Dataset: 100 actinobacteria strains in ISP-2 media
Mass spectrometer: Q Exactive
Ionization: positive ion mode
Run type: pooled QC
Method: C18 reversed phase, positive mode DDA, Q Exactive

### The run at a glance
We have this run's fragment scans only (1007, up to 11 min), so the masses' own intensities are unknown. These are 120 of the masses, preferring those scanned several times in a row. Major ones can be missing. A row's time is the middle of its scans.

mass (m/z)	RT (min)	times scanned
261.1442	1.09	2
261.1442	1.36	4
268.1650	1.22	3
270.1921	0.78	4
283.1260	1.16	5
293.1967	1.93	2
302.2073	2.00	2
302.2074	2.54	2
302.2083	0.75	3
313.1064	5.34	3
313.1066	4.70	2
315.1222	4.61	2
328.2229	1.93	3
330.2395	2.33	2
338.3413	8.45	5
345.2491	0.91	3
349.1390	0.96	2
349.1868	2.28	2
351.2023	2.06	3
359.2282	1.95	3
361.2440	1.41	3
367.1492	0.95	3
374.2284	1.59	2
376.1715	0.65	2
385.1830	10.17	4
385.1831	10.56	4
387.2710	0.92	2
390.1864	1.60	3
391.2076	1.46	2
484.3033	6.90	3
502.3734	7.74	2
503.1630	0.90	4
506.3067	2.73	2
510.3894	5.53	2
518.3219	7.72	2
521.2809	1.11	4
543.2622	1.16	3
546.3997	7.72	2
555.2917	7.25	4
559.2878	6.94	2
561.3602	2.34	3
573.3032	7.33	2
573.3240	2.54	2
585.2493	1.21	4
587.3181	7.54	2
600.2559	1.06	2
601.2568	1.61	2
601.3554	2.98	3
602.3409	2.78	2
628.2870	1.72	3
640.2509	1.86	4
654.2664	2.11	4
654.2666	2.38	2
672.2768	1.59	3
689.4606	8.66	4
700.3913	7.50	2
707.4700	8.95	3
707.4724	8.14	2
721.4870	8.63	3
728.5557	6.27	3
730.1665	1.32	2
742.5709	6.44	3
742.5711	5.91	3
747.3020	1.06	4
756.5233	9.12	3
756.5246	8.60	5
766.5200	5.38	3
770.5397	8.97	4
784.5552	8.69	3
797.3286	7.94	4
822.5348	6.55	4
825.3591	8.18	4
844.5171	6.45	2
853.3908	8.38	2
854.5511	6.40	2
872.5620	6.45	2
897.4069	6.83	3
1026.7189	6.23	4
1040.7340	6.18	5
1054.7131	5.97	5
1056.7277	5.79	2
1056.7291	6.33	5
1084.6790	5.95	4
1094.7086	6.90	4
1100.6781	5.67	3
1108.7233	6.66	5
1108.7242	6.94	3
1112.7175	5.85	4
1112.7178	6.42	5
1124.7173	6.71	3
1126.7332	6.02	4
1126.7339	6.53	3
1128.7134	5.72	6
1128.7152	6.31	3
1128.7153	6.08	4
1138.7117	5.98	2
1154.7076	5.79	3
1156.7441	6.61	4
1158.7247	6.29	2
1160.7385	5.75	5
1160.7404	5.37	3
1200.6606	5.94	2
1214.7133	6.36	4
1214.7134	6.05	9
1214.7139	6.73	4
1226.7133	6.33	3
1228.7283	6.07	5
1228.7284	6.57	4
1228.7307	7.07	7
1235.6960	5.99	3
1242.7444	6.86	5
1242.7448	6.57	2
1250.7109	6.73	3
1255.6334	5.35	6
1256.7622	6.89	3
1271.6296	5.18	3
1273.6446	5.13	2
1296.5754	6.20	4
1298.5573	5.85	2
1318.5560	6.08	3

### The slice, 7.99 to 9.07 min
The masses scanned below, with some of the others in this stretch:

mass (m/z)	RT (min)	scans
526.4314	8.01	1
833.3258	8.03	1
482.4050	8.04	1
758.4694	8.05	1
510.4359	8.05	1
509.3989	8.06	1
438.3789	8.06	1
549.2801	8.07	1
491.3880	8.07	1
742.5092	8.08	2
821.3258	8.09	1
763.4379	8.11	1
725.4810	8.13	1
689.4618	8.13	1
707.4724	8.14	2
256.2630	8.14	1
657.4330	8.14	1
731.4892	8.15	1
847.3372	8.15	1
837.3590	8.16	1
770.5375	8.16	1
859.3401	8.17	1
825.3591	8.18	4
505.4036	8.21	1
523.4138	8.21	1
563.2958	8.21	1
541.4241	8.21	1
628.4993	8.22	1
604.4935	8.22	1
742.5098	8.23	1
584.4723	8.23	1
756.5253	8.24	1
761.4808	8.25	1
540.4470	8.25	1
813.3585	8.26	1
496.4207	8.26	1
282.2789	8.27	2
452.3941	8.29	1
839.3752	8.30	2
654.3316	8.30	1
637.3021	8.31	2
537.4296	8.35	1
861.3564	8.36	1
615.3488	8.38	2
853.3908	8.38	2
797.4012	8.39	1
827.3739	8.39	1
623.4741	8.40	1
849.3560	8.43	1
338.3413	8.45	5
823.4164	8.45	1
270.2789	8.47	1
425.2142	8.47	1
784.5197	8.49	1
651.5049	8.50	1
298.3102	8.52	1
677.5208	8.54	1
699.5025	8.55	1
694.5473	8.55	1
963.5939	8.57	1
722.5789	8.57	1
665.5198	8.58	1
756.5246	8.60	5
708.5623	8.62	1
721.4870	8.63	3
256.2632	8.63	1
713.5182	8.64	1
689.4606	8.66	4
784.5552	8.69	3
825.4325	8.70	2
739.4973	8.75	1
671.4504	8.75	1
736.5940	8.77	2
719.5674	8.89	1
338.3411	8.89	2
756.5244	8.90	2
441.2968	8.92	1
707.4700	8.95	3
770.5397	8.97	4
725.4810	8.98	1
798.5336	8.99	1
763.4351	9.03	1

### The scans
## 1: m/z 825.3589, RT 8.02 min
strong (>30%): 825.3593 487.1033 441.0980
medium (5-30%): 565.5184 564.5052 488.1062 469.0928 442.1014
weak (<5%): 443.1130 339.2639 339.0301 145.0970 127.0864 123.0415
Tentative composition C44H59KNaO11+. This ion alone may not settle the call.

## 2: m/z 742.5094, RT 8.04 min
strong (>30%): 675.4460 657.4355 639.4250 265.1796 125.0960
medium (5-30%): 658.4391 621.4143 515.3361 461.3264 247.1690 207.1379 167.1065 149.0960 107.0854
Tentatively Nigericin, COC1CC(CC2CCC(C)C(C(C)C(=O)O)O2)OC2(OC(C)(C3CCC(C)(C4OC(C5OC(O)(CO)C(C)CC5C)CC4C)O3)CC2C)C1C (C40H68O11, [M+NH4]+). (p = 0.53).
Chance of each structure for C40H68O11 [M+NH4]+:
- Nigericin, COC1CC(CC2CCC(C)C(C(C)C(=O)O)O2)OC2(OC(C)(C3CCC(C)(C4OC(C5OC(O)(CO)C(C)CC5C)CC4C)O3)CC2C)C1C 53%
- Abierixin, COC1CC(CC(O)CCC(C)C=C(C)C(=O)O)OC2(OC(C)(C3CCC(C)(C4OC(C5OC(O)(CO)C(C)CC5C)CC4C)O3)CC2C)C1C 14%
- not listed 33%
Peak formulas, by exact mass:
- m/z 675.4460 C39H63O9+
- m/z 657.4355 C39H61O8+
- m/z 639.4250 C39H59O7+
- m/z 461.3264 C28H45O5+
- m/z 265.1796 C16H25O3+
- m/z 247.1690 C16H23O2+
- m/z 207.1379 C13H19O2+
- m/z 167.1065 C10H15O2+
- m/z 149.0960 C10H13O+
- m/z 125.0960 C8H13O+
- m/z 107.0854 C8H11+

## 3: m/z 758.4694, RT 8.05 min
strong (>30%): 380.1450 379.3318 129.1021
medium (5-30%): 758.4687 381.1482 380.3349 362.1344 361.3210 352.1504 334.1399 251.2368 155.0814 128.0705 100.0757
Likely formula C40H63N5O9 ([M+H]+, ion C40H64N5O9+). (p = 0.77).
Peak formulas, by exact mass:
- m/z 758.4687 C40H64N5O9+ (precursor)
- m/z 380.1450 C17H22N3O7+
- m/z 379.3318 C23H43N2O2+
- m/z 362.1344 C17H20N3O6+
- m/z 361.3210 C23H41N2O+
- m/z 352.1504 C16H22N3O6+
- m/z 334.1399 C16H20N3O5+
- m/z 251.2368 C17H31O+
- m/z 155.0814 C7H11N2O2+
- m/z 129.1021 C6H13N2O+
- m/z 128.0705 C6H10NO2+
- m/z 100.0757 C5H10NO+

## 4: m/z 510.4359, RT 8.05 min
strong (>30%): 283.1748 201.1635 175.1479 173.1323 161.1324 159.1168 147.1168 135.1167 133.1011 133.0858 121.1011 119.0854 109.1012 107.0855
Likely formula C27H56O7 ([M+NH4]+, ion C27H60NO7+). This scan alone may not settle the call. (p = 0.85).
Chance of each structure for C27H56O7 [M+NH4]+:
- CCCCCCCCCCCCCCCOCCOCCOCCOCCOCCOCCO 27%
- CCCCCCCCCCCCCC(C)OCCOCCOCCOCCOCCOCCO (in silico) 4%
- not listed 69%
Peak formulas, by exact mass:
- m/z 283.1748 C12H27O7+
- m/z 201.1635 C15H21+
- m/z 175.1479 C13H19+
- m/z 173.1323 C13H17+
- m/z 161.1324 C12H17+
- m/z 159.1168 C12H15+
- m/z 147.1168 C11H15+
- m/z 135.1167 C10H15+
- m/z 133.1011 C10H13+
- m/z 121.1011 C9H13+
- m/z 119.0854 C9H11+
- m/z 109.1012 C8H13+
- m/z 107.0855 C8H11+

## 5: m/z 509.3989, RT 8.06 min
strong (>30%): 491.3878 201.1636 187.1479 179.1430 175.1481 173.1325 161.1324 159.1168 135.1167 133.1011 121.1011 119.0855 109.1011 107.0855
Likely formula C34H52O3 ([M+H]+, ion C34H53O3+). (p = 0.94).
Peak formulas, by exact mass:
- m/z 491.3878 C34H51O2+
- m/z 201.1636 C15H21+
- m/z 187.1479 C14H19+
- m/z 179.1430 C12H19O+
- m/z 175.1481 C13H19+
- m/z 173.1325 C13H17+
- m/z 161.1324 C12H17+
- m/z 159.1168 C12H15+
- m/z 135.1167 C10H15+
- m/z 133.1011 C10H13+
- m/z 121.1011 C9H13+
- m/z 119.0855 C9H11+
- m/z 109.1011 C8H13+
- m/z 107.0855 C8H11+

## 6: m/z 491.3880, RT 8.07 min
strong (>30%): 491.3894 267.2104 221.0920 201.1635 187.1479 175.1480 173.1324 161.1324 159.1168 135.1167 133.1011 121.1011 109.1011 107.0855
Elutes with scan 5, and the two masses fit one molecule, C34H52O3, as [M+H]+ there and [M+H-H2O]+ here. That would make the ion C34H51O2+.
Peak formulas, by exact mass:
- m/z 491.3894 C34H51O2+ (precursor)
- m/z 267.2104 C20H27+
- m/z 201.1635 C15H21+
- m/z 187.1479 C14H19+
- m/z 175.1480 C13H19+
- m/z 173.1324 C13H17+
- m/z 161.1324 C12H17+
- m/z 159.1168 C12H15+
- m/z 135.1167 C10H15+
- m/z 133.1011 C10H13+
- m/z 121.1011 C9H13+
- m/z 109.1011 C8H13+
- m/z 107.0855 C8H11+

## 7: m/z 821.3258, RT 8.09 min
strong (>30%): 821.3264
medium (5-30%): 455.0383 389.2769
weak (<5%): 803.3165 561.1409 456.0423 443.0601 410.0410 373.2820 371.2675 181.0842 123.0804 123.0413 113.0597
By mass alone: 123.0804 C8H11O+, 113.0597 C6H9O2+.

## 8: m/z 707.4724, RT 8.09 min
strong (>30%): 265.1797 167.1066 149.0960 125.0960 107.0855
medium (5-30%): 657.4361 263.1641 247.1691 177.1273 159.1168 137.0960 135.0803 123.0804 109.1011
Composition C40H67O10+; not identified further. (p = 1.00).
Chance of each structure:
- Nigericin, COC1CC(CC2CCC(C)C(C(C)C(=O)O)O2)OC2(OC(C)(C3CCC(C)(C4OC(C5OC(O)(CO)C(C)CC5C)CC4C)O3)CC2C)C1C as [M+H-H2O]+ 20%
- COC1CC(CC2CCC(C)C(C(C)C(=O)O)O2)OC2(OC(C)(C3CCC(C)(C4OC(C5OC(C=O)C(C)CC5C)CC4C)O3)CC2C)C1C as [M+H]+ 8%
- Abierixin, COC1CC(CC(O)CCC(C)C=C(C)C(=O)O)OC2(OC(C)(C3CCC(C)(C4OC(C5OC(O)(CO)C(C)CC5C)CC4C)O3)CC2C)C1C as [M+H-H2O]+ 6%
- not listed 66%
Peak formulas, by exact mass:
- m/z 657.4361 C39H61O8+
- m/z 265.1797 C16H25O3+
- m/z 263.1641 C16H23O3+
- m/z 247.1691 C16H23O2+
- m/z 177.1273 C12H17O+
- m/z 167.1066 C10H15O2+
- m/z 159.1168 C12H15+
- m/z 149.0960 C10H13O+
- m/z 137.0960 C9H13O+
- m/z 135.0803 C9H11O+
- m/z 125.0960 C8H13O+
- m/z 123.0804 C8H11O+
- m/z 109.1011 C8H13+
- m/z 107.0855 C8H11+

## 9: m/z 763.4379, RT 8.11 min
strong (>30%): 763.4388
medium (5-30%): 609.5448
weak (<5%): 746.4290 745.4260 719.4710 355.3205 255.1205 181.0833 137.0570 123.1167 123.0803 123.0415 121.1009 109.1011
Composition C40H68KO11+; not identified further. This ion alone may not settle the call.

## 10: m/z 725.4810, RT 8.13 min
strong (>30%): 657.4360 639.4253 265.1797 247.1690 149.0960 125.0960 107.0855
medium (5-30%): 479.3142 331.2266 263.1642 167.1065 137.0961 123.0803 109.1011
[M+H]+ of C40H68O11; a weak lead is Nigericin, COC1CC(CC2CCC(C)C(C(C)C(=O)O)O2)OC2(OC(C)(C3CCC(C)(C4OC(C5OC(O)(CO)C(C)CC5C)CC4C)O3)CC2C)C1C or something close to it. (p = 0.69).
Chance of each structure for C40H68O11 [M+H]+:
- Nigericin, COC1CC(CC2CCC(C)C(C(C)C(=O)O)O2)OC2(OC(C)(C3CCC(C)(C4OC(C5OC(O)(CO)C(C)CC5C)CC4C)O3)CC2C)C1C 19%
- Abierixin, COC1CC(CC(O)CCC(C)C=C(C)C(=O)O)OC2(OC(C)(C3CCC(C)(C4OC(C5OC(O)(CO)C(C)CC5C)CC4C)O3)CC2C)C1C 13%
- CC1CC(C)C(O)(CO)OC1C1CC(C)C(C2(C)CCC(C3(C)CC(C)C4(OC(CC5CCC(C)C(C(C)C(=O)O)O5)CC(CO)C4C)O3)O2)O1 4%
- not listed 64%
Peak formulas, by exact mass:
- m/z 657.4360 C39H61O8+
- m/z 639.4253 C39H59O7+
- m/z 331.2266 C21H31O3+
- m/z 265.1797 C16H25O3+
- m/z 263.1642 C16H23O3+
- m/z 247.1690 C16H23O2+
- m/z 167.1065 C10H15O2+
- m/z 149.0960 C10H13O+
- m/z 137.0961 C9H13O+
- m/z 125.0960 C8H13O+
- m/z 123.0803 C8H11O+
- m/z 109.1011 C8H13+
- m/z 107.0855 C8H11+

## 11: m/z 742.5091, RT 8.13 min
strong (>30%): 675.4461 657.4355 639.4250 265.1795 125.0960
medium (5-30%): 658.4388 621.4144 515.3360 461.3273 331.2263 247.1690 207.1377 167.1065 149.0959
Tentatively Nigericin, COC1CC(CC2CCC(C)C(C(C)C(=O)O)O2)OC2(OC(C)(C3CCC(C)(C4OC(C5OC(O)(CO)C(C)CC5C)CC4C)O3)CC2C)C1C (C40H68O11, [M+NH4]+). (p = 0.53).
Chance of each structure for C40H68O11 [M+NH4]+:
- Nigericin, COC1CC(CC2CCC(C)C(C(C)C(=O)O)O2)OC2(OC(C)(C3CCC(C)(C4OC(C5OC(O)(CO)C(C)CC5C)CC4C)O3)CC2C)C1C 53%
- Abierixin, COC1CC(CC(O)CCC(C)C=C(C)C(=O)O)OC2(OC(C)(C3CCC(C)(C4OC(C5OC(O)(CO)C(C)CC5C)CC4C)O3)CC2C)C1C 14%
- not listed 33%
Peak formulas, by exact mass:
- m/z 675.4461 C39H63O9+
- m/z 657.4355 C39H61O8+
- m/z 639.4250 C39H59O7+
- m/z 461.3273 C28H45O5+
- m/z 331.2263 C21H31O3+
- m/z 265.1795 C16H25O3+
- m/z 247.1690 C16H23O2+
- m/z 207.1377 C13H19O2+
- m/z 167.1065 C10H15O2+
- m/z 149.0959 C10H13O+
- m/z 125.0960 C8H13O+

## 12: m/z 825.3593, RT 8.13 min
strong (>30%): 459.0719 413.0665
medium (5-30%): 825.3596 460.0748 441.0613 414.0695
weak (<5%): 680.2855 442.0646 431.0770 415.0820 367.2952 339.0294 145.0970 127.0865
Tentative composition C44H59KNaO11+. This ion alone may not settle the call.

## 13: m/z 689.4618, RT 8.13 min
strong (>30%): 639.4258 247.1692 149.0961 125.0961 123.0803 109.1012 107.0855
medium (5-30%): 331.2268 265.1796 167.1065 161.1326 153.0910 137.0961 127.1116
Elutes with scan 10, and the two masses fit one molecule, C40H68O11, as [M+H]+ there and [M+H-2H2O]+ here. The ion is then C40H65O9+.
Chance of each structure:
- Nigericin, COC1CC(CC2CCC(C)C(C(C)C(=O)O)O2)OC2(OC(C)(C3CCC(C)(C4OC(C5OC(O)(CO)C(C)CC5C)CC4C)O3)CC2C)C1C as [M+H-2H2O]+ 20%
- COC1CC(CC2CCC(C)C(C(C)C(=O)O)O2)OC2(OC(C)(C3CCC(C)(C4OC(C5OC(C=O)C(C)CC5C)CC4C)O3)CC2C)C1C as [M+H-H2O]+ 7%
- Abierixin, COC1CC(CC(O)CCC(C)C=C(C)C(=O)O)OC2(OC(C)(C3CCC(C)(C4OC(C5OC(O)(CO)C(C)CC5C)CC4C)O3)CC2C)C1C as [M+H-2H2O]+ 6%
- not listed 67%
Peak formulas, by exact mass:
- m/z 639.4258 C39H59O7+
- m/z 331.2268 C21H31O3+
- m/z 265.1796 C16H25O3+
- m/z 247.1692 C16H23O2+
- m/z 167.1065 C10H15O2+
- m/z 161.1326 C12H17+
- m/z 153.0910 C9H13O2+
- m/z 149.0961 C10H13O+
- m/z 137.0961 C9H13O+
- m/z 127.1116 C8H15O+
- m/z 125.0961 C8H13O+
- m/z 123.0803 C8H11O+
- m/z 109.1012 C8H13+
- m/z 107.0855 C8H11+

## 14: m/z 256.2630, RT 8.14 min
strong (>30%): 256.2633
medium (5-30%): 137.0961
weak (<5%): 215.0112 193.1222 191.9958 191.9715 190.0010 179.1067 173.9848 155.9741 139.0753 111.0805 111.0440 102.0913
Tentative composition C16H34NO+. This spectrum alone may not be enough to confirm it.

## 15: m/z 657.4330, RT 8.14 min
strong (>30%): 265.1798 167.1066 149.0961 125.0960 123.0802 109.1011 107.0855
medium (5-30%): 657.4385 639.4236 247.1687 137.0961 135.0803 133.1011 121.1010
Likely formula C39H60O8 ([M+H]+, ion C39H61O8+). (p = 0.78).
Chance of each structure for C39H60O8 [M+H]+:
- C=CC=CCCC1OC2CCC3(C)OC4C(O)CC5(C)OC(CCC=C(C)C(C)=CC=O)C(C)CC5OC4CC3OC2CCC1(C)O 23%
- C=CC=CCCC1CC(C)(O)CC2OC3CC4OC5CC(C)C(CCC=C(C)C(C)=CC=O)OC5(C)CC(O)C4OC3(C)CCC2O1 7%
- not listed 70%
Peak formulas, by exact mass:
- m/z 657.4385 C39H61O8+ (precursor)
- m/z 639.4236 C39H59O7+
- m/z 265.1798 C16H25O3+
- m/z 247.1687 C16H23O2+
- m/z 167.1066 C10H15O2+
- m/z 149.0961 C10H13O+
- m/z 137.0961 C9H13O+
- m/z 135.0803 C9H11O+
- m/z 133.1011 C10H13+
- m/z 125.0960 C8H13O+
- m/z 123.0802 C8H11O+
- m/z 121.1010 C9H13+
- m/z 109.1011 C8H13+
- m/z 107.0855 C8H11+

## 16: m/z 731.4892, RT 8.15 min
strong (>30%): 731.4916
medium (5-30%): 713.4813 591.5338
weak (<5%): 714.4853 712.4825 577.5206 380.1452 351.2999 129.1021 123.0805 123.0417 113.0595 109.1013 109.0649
By mass alone: 123.0805 C8H11O+, 109.0649 C7H9O+.

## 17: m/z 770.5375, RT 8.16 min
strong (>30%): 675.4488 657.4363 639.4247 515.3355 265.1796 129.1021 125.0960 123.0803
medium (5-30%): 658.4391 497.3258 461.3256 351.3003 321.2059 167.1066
Likely formula C42H72O11 ([M+NH4]+, ion C42H76NO11+). (p = 0.73).
Peak formulas, by exact mass:
- m/z 675.4488 C39H63O9+
- m/z 657.4363 C39H61O8+
- m/z 639.4247 C39H59O7+
- m/z 461.3256 C28H45O5+
- m/z 321.2059 C19H29O4+
- m/z 265.1796 C16H25O3+
- m/z 167.1066 C10H15O2+
- m/z 125.0960 C8H13O+
- m/z 123.0803 C8H11O+

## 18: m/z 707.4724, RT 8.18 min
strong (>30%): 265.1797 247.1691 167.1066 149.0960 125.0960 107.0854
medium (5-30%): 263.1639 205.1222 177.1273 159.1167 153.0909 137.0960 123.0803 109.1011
Appears at about the same time as scan 10, and the two masses fit one molecule, C40H68O11, as [M+H]+ there and [M+H-H2O]+ here. So this ion is probably C40H67O10+.
Chance of each structure:
- Nigericin, COC1CC(CC2CCC(C)C(C(C)C(=O)O)O2)OC2(OC(C)(C3CCC(C)(C4OC(C5OC(O)(CO)C(C)CC5C)CC4C)O3)CC2C)C1C as [M+H-H2O]+ 20%
- COC1CC(CC2CCC(C)C(C(C)C(=O)O)O2)OC2(OC(C)(C3CCC(C)(C4OC(C5OC(C=O)C(C)CC5C)CC4C)O3)CC2C)C1C as [M+H]+ 8%
- Abierixin, COC1CC(CC(O)CCC(C)C=C(C)C(=O)O)OC2(OC(C)(C3CCC(C)(C4OC(C5OC(O)(CO)C(C)CC5C)CC4C)O3)CC2C)C1C as [M+H-H2O]+ 6%
- not listed 66%
Peak formulas, by exact mass:
- m/z 265.1797 C16H25O3+
- m/z 263.1639 C16H23O3+
- m/z 247.1691 C16H23O2+
- m/z 205.1222 C13H17O2+
- m/z 177.1273 C12H17O+
- m/z 167.1066 C10H15O2+
- m/z 159.1167 C12H15+
- m/z 153.0909 C9H13O2+
- m/z 149.0960 C10H13O+
- m/z 137.0960 C9H13O+
- m/z 125.0960 C8H13O+
- m/z 123.0803 C8H11O+
- m/z 109.1011 C8H13+
- m/z 107.0854 C8H11+

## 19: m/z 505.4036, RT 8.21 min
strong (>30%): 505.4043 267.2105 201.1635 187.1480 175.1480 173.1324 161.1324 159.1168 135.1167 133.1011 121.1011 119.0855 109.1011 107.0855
Tentative composition C35H53O2+. This ion alone may not settle the call. (p = 0.90).
Peak formulas, by exact mass:
- m/z 505.4043 C35H53O2+ (precursor)
- m/z 267.2105 C20H27+
- m/z 201.1635 C15H21+
- m/z 187.1480 C14H19+
- m/z 175.1480 C13H19+
- m/z 173.1324 C13H17+
- m/z 161.1324 C12H17+
- m/z 159.1168 C12H15+
- m/z 135.1167 C10H15+
- m/z 133.1011 C10H13+
- m/z 121.1011 C9H13+
- m/z 119.0855 C9H11+
- m/z 109.1011 C8H13+
- m/z 107.0855 C8H11+

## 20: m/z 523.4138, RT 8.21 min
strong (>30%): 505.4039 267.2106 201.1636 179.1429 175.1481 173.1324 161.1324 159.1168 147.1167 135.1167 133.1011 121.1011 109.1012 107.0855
Level 3: related to the [M+H]+ ion of a known compound, CC(=CCCC(C)C1CCC2(C)C3=CCC4C(C)(C)C(=O)CCC4(C)C3CCC12C)C(=O)O, with +C5H8 (+68.0626 Da). Ion C35H55O3+, neutral C35H54O3. The link is tentative.
Peak formulas, by exact mass:
- m/z 505.4039 C35H53O2+
- m/z 267.2106 C20H27+
- m/z 201.1636 C15H21+
- m/z 179.1429 C12H19O+
- m/z 175.1481 C13H19+
- m/z 173.1324 C13H17+
- m/z 161.1324 C12H17+
- m/z 159.1168 C12H15+
- m/z 147.1167 C11H15+
- m/z 135.1167 C10H15+
- m/z 133.1011 C10H13+
- m/z 121.1011 C9H13+
- m/z 109.1012 C8H13+
- m/z 107.0855 C8H11+

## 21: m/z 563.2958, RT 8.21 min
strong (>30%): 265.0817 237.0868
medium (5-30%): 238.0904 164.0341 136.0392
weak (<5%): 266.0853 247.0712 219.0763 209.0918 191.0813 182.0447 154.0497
[M+H]+ of C29H42N2O9; a weak lead is CCCCCCCC1C(=O)OC(C)C(NC(=O)c2cccc(NC=O)c2O)C(=O)OC(C)C1OC(=O)CC(C)C or something close to it. (p = 0.53). Class: Benzene and substituted derivatives.
Chance of each structure for C29H42N2O9 [M+H]+:
- CCCCCCCC1C(=O)OC(C)C(NC(=O)c2cccc(NC=O)c2O)C(=O)OC(C)C1OC(=O)CC(C)C 19%
- not listed 81%
Peak formulas, by exact mass:
- m/z 265.0817 C12H13N2O5+
- m/z 237.0868 C11H13N2O4+
- m/z 164.0341 C8H6NO3+
- m/z 136.0392 C7H6NO2+

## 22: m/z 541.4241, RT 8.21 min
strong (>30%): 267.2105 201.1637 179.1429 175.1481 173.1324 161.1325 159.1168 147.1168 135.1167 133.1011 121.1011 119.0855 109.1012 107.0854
Tentative composition C35H57O4+. (p = 0.63).
Peak formulas, by exact mass:
- m/z 267.2105 C20H27+
- m/z 201.1637 C15H21+
- m/z 179.1429 C12H19O+
- m/z 175.1481 C13H19+
- m/z 173.1324 C13H17+
- m/z 161.1325 C12H17+
- m/z 159.1168 C12H15+
- m/z 147.1168 C11H15+
- m/z 135.1167 C10H15+
- m/z 133.1011 C10H13+
- m/z 121.1011 C9H13+
- m/z 119.0855 C9H11+
- m/z 109.1012 C8H13+
- m/z 107.0854 C8H11+

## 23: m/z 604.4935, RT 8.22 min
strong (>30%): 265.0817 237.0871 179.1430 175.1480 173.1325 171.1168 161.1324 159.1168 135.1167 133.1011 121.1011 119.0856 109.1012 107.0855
Tentative composition C37H66NO5+. (p = 0.65).
Peak formulas, by exact mass:
- m/z 179.1430 C12H19O+
- m/z 175.1480 C13H19+
- m/z 173.1325 C13H17+
- m/z 171.1168 C13H15+
- m/z 161.1324 C12H17+
- m/z 159.1168 C12H15+
- m/z 135.1167 C10H15+
- m/z 133.1011 C10H13+
- m/z 121.1011 C9H13+
- m/z 119.0856 C9H11+
- m/z 109.1012 C8H13+
- m/z 107.0855 C8H11+

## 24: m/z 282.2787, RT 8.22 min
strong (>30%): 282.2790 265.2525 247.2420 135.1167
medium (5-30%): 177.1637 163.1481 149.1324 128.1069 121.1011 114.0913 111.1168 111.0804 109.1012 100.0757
Tentatively the lipid FA 18:1 amide (C18H35NO, [M+H]+). (p = 0.52).
Peak formulas, by exact mass:
- m/z 282.2790 C18H36NO+ (precursor)
- m/z 265.2525 C18H33O+
- m/z 247.2420 C18H31+
- m/z 149.1324 C11H17+
- m/z 135.1167 C10H15+
- m/z 128.1069 C7H14NO+
- m/z 121.1011 C9H13+
- m/z 114.0913 C6H12NO+
- m/z 111.1168 C8H15+
- m/z 111.0804 C7H11O+
- m/z 109.1012 C8H13+
- m/z 100.0757 C5H10NO+

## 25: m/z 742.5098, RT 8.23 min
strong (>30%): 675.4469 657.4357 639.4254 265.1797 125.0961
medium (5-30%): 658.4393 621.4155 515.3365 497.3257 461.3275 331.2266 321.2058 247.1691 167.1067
Tentatively Nigericin, COC1CC(CC2CCC(C)C(C(C)C(=O)O)O2)OC2(OC(C)(C3CCC(C)(C4OC(C5OC(O)(CO)C(C)CC5C)CC4C)O3)CC2C)C1C (C40H68O11, [M+NH4]+). (p = 0.53).
Chance of each structure for C40H68O11 [M+NH4]+:
- Nigericin, COC1CC(CC2CCC(C)C(C(C)C(=O)O)O2)OC2(OC(C)(C3CCC(C)(C4OC(C5OC(O)(CO)C(C)CC5C)CC4C)O3)CC2C)C1C 53%
- Abierixin, COC1CC(CC(O)CCC(C)C=C(C)C(=O)O)OC2(OC(C)(C3CCC(C)(C4OC(C5OC(O)(CO)C(C)CC5C)CC4C)O3)CC2C)C1C 14%
- not listed 33%
Peak formulas, by exact mass:
- m/z 675.4469 C39H63O9+
- m/z 657.4357 C39H61O8+
- m/z 639.4254 C39H59O7+
- m/z 461.3275 C28H45O5+
- m/z 331.2266 C21H31O3+
- m/z 321.2058 C19H29O4+
- m/z 265.1797 C16H25O3+
- m/z 247.1691 C16H23O2+
- m/z 167.1067 C10H15O2+
- m/z 125.0961 C8H13O+

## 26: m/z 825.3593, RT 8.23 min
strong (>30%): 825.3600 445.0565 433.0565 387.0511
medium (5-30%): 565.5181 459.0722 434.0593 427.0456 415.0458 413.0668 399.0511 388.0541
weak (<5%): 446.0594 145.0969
Tentative composition C44H59KNaO11+. This ion alone may not settle the call. (p = 0.57).
Peak formulas, by exact mass:
- m/z 825.3600 C44H59KNaO11+ (precursor)
- m/z 433.0565 C23H13O9+
- m/z 413.0668 C24H13O7+

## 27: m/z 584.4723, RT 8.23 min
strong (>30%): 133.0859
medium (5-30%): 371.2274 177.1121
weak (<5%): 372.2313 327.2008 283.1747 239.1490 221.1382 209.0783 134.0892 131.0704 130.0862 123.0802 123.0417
Tentative composition C30H66NO9+. (p = 0.66).
Chance of each structure for C30H62O9 [M+NH4]+:
- CCCCCCCCCCCCCCOCCOCCOCCOCCOCCOCCOCCOCCO 47%
- not listed 53%
Peak formulas, by exact mass:
- m/z 371.2274 C16H35O9+
- m/z 327.2008 C14H31O8+
- m/z 221.1382 C10H21O5+
- m/z 177.1121 C8H17O4+
- m/z 133.0859 C6H13O3+

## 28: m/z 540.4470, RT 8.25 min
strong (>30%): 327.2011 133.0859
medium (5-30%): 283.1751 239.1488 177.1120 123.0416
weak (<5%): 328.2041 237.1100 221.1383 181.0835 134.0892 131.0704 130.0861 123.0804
[M+NH4]+ of C28H58O8; a weak lead is CCCCCCCCCCCCCCOCCOCCOCCOCCOCCOCCOCCO or something close to it. (p = 0.51).
Peak formulas, by exact mass:
- m/z 327.2011 C14H31O8+
- m/z 283.1751 C12H27O7+
- m/z 239.1488 C10H23O6+

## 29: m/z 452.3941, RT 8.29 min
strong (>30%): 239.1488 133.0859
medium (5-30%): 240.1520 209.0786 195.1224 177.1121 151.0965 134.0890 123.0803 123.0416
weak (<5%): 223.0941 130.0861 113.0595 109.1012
Likely formula C24H50O6 ([M+NH4]+, ion C24H54NO6+). (p = 0.75).
Peak formulas, by exact mass:
- m/z 239.1488 C10H23O6+
- m/z 195.1224 C8H19O5+
- m/z 151.0965 C6H15O4+
- m/z 123.0803 C8H11O+

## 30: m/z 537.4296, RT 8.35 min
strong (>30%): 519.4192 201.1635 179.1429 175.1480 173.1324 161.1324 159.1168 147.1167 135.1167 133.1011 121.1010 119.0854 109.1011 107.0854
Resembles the [M+H]+ spectrum of Dehydroeburicoic acid (C=C(CCC(C(=O)O)C1CCC2(C)C3=CCC4C(C)(CCC(O)C4(C)C)C3=CCC12C)C(C)C, m/z 469.3676); the precursor differs by +C5H8. Formula C36H56O3, [M+H]+. The scaffold is a hypothesis.
Peak formulas, by exact mass:
- m/z 201.1635 C15H21+
- m/z 175.1480 C13H19+
- m/z 173.1324 C13H17+
- m/z 161.1324 C12H17+
- m/z 159.1168 C12H15+
- m/z 147.1167 C11H15+
- m/z 135.1167 C10H15+
- m/z 133.1011 C10H13+
- m/z 121.1010 C9H13+
- m/z 119.0854 C9H11+
- m/z 109.1011 C8H13+
- m/z 107.0854 C8H11+

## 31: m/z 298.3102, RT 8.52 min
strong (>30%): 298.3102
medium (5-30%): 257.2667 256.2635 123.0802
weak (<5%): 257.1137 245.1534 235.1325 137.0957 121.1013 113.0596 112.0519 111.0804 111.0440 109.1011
Composition C19H40NO+; not identified further. (p = 0.97).
Chance of each structure for C19H39NO [M+H]+:
- Hexadecanoic acid propylamide, CCCCCCCCCCCCCCCC(=O)NCCC 14%
- Palmitoylisopropylamide, CCCCCCCCCCCCCCCC(=O)NC(C)C 6%
- not listed 80%
Peak formulas, by exact mass:
- m/z 298.3102 C19H40NO+ (precursor)
- m/z 256.2635 C16H34NO+
- m/z 121.1013 C9H13+
- m/z 111.0804 C7H11O+
- m/z 109.1011 C8H13+

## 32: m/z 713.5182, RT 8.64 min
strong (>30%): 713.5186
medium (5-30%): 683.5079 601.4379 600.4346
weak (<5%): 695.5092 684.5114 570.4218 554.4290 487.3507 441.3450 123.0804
Neutral losses: CH2O to 683.5079. By mass alone: 123.0804 C8H11O+.

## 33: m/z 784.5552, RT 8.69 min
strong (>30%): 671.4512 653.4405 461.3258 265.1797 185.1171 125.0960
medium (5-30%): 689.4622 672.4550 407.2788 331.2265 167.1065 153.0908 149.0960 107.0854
Likely formula C43H74O11 ([M+NH4]+, ion C43H78NO11+). (p = 0.92).
Peak formulas, by exact mass:
- m/z 689.4622 C40H65O9+
- m/z 671.4512 C40H63O8+
- m/z 653.4405 C40H61O7+
- m/z 461.3258 C28H45O5+
- m/z 407.2788 C24H39O5+
- m/z 331.2265 C21H31O3+
- m/z 265.1797 C16H25O3+
- m/z 185.1171 C10H17O3+
- m/z 167.1065 C10H15O2+
- m/z 153.0908 C9H13O2+
- m/z 149.0960 C10H13O+
- m/z 125.0960 C8H13O+
- m/z 107.0854 C8H11+

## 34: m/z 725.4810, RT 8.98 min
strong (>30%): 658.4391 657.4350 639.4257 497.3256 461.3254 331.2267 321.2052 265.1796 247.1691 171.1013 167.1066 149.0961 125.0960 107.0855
[M+H]+ of C40H68O11; a weak lead is Nigericin, COC1CC(CC2CCC(C)C(C(C)C(=O)O)O2)OC2(OC(C)(C3CCC(C)(C4OC(C5OC(O)(CO)C(C)CC5C)CC4C)O3)CC2C)C1C or something close to it. (p = 0.67).
Chance of each structure for C40H68O11 [M+H]+:
- Nigericin, COC1CC(CC2CCC(C)C(C(C)C(=O)O)O2)OC2(OC(C)(C3CCC(C)(C4OC(C5OC(O)(CO)C(C)CC5C)CC4C)O3)CC2C)C1C 12%
- Abierixin, COC1CC(CC(O)CCC(C)C=C(C)C(=O)O)OC2(OC(C)(C3CCC(C)(C4OC(C5OC(O)(CO)C(C)CC5C)CC4C)O3)CC2C)C1C 12%
- CC1CC(C)C(O)(CO)OC1C1CC(C)C(C2(C)CCC(C3(C)CC(C)C4(OC(CC5CCC(C)C(C(C)C(=O)O)O5)CC(CO)C4C)O3)O2)O1 4%
- not listed 72%
Peak formulas, by exact mass:
- m/z 657.4350 C39H61O8+
- m/z 639.4257 C39H59O7+
- m/z 461.3254 C28H45O5+
- m/z 331.2267 C21H31O3+
- m/z 321.2052 C19H29O4+
- m/z 265.1796 C16H25O3+
- m/z 247.1691 C16H23O2+
- m/z 171.1013 C9H15O3+
- m/z 167.1066 C10H15O2+
- m/z 149.0961 C10H13O+
- m/z 125.0960 C8H13O+
- m/z 107.0855 C8H11+

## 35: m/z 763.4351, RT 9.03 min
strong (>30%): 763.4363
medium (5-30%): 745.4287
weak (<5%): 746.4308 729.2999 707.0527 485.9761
Elutes with scan 34, and the two masses fit one molecule, C40H68O11, as [M+H]+ there and [M+K]+ here. Without that clue: Tentative composition C43H64NaO10+. This scan alone may not settle the call. (p = 0.84).
Peak formulas, by exact mass:
- m/z 763.4363 C43H64NaO10+ (precursor)
- m/z 745.4287 C43H62NaO9+

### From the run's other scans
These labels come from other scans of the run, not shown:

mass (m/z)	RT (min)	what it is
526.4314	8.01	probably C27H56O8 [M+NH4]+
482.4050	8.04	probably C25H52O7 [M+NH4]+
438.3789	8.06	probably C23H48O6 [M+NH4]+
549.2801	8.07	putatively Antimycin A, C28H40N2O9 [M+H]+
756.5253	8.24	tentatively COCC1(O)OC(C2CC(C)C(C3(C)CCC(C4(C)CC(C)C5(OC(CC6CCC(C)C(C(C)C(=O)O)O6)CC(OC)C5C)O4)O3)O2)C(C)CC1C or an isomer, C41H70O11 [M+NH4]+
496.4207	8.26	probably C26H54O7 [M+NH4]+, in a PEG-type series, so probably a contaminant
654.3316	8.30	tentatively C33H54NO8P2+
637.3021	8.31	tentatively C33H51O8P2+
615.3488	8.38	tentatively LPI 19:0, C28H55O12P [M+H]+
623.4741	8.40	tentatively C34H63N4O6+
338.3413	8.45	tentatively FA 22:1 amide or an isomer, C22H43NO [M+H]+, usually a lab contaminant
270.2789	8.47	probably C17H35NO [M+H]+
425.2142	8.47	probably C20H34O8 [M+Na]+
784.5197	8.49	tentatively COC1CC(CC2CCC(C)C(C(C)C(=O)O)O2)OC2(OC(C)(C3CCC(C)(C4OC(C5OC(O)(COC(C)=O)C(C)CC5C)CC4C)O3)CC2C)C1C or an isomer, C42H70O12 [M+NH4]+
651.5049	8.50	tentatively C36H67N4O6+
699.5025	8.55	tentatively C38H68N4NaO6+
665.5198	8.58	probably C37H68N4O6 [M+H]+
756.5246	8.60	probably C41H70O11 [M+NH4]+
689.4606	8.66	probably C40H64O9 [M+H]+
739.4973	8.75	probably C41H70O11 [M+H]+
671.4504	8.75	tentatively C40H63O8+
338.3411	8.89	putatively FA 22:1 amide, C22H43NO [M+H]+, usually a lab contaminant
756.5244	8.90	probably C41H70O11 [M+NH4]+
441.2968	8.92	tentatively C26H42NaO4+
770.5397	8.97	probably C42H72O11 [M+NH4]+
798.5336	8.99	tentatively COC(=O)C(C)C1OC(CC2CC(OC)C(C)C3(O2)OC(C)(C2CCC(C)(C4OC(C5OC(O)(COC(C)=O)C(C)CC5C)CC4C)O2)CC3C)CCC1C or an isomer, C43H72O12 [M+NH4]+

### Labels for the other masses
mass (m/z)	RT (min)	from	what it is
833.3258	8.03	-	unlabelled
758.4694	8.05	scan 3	probably C40H63N5O9 [M+H]+
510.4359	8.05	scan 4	probably C27H56O7 [M+NH4]+
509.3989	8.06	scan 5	probably C34H52O3 [M+H]+
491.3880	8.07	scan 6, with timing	probably [M+H-H2O]+ of the molecule that gives 509.3989 (C34H52O3)
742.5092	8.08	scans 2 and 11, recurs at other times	tentatively Nigericin, C40H68O11 [M+NH4]+ (perhaps background, or a peak's tail)
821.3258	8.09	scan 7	unlabelled
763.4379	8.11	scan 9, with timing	probably [M+K]+ of the molecule that gives 725.4810 (tentatively Nigericin or an isomer)
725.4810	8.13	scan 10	tentatively Nigericin or an isomer, C40H68O11 [M+H]+
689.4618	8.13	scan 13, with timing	probably [M+H-2H2O]+ of the molecule that gives 725.4810 (tentatively Nigericin or an isomer)
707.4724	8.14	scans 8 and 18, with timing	probably [M+H-H2O]+ of the molecule that gives 725.4810 (tentatively Nigericin or an isomer)
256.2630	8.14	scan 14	tentatively C16H34NO+
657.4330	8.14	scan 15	probably C39H60O8 [M+H]+
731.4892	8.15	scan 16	unlabelled
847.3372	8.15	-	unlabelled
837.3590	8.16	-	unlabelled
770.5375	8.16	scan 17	probably C42H72O11 [M+NH4]+
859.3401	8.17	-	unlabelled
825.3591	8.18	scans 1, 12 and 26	tentatively C44H59KNaO11+
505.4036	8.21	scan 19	tentatively C35H53O2+
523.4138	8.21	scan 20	probably C35H54O3 [M+H]+
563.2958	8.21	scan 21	tentatively CCCCCCCC1C(=O)OC(C)C(NC(=O)c2cccc(NC=O)c2O)C(=O)OC(C)C1OC(=O)CC(C)C or an isomer, C29H42N2O9 [M+H]+
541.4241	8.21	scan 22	tentatively C35H57O4+
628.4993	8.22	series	probably a PEG-type polymer or detergent, in a series 44.026 Da apart in neutral mass
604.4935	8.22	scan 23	tentatively C37H66NO5+
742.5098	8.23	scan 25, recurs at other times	tentatively Nigericin, C40H68O11 [M+NH4]+ (perhaps background, or a peak's tail)
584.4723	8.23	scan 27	tentatively C30H66NO9+, in a PEG-type series, so probably a contaminant
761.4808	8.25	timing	probably [M+Na]+ of the molecule that gives 756.5253 (C41H70O11)
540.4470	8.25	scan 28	tentatively CCCCCCCCCCCCCCOCCOCCOCCOCCOCCOCCOCCO or an isomer, C28H58O8 [M+NH4]+, usually a lab contaminant
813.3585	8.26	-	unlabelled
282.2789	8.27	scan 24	tentatively FA 18:1 amide, C18H35NO [M+H]+, usually a lab contaminant
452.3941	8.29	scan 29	probably C24H50O6 [M+NH4]+, in a PEG-type series, so probably a contaminant
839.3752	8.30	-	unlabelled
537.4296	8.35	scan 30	probably C36H56O3 [M+H]+
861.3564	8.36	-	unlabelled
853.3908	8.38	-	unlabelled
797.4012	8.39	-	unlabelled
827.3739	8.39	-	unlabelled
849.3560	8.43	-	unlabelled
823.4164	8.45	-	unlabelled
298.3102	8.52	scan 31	C19H40NO+
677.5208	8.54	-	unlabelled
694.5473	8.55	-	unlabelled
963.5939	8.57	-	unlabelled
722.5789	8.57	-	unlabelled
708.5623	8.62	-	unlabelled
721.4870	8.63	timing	probably [M+H-H2O]+ of the molecule that gives 756.5246 (C41H70O11)
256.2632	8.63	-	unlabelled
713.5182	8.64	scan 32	unlabelled
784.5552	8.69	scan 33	probably C43H74O11 [M+NH4]+
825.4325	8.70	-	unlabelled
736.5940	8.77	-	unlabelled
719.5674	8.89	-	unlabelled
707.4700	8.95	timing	probably [M+H-H2O]+ of the molecule that gives 725.4810 (tentatively Nigericin or an isomer)
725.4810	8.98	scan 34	tentatively Nigericin or an isomer, C40H68O11 [M+H]+
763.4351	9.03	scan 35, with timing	tentatively C43H64NaO10+, though it may just be [M+K]+ of the molecule that gives 725.4810 (tentatively Nigericin or an isomer)

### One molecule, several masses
- At 8.06 min, 2 masses probably come from one molecule, C34H52O3: 509.3989 [M+H]+ and 491.3880 [M+H-H2O]+.
- At 8.13 min, 4 masses probably come from one molecule, tentatively Nigericin or an isomer (C40H68O11): 725.4810 [M+H]+, 763.4379 [M+K]+, 707.4724 [M+H-H2O]+ and 689.4618 [M+H-2H2O]+.
- At 8.24 min, 2 masses probably come from one molecule, tentatively COCC1(O)OC(C2CC(C)C(C3(C)CCC(C4(C)CC(C)C5(OC(CC6CCC(C)C(C(C)C(=O)O)O6)CC(OC)C5C)O4)O3)O2)C(C)CC1C or an isomer (C41H70O11): 756.5253 [M+NH4]+ and 761.4808 [M+Na]+.
- At 8.60 min, 2 masses probably come from one molecule, C41H70O11: 756.5246 [M+NH4]+ and 721.4870 [M+H-H2O]+.
- At 8.98 min, 2 masses probably come from one molecule, tentatively Nigericin or an isomer (C40H68O11): 725.4810 [M+H]+ and 707.4700 [M+H-H2O]+.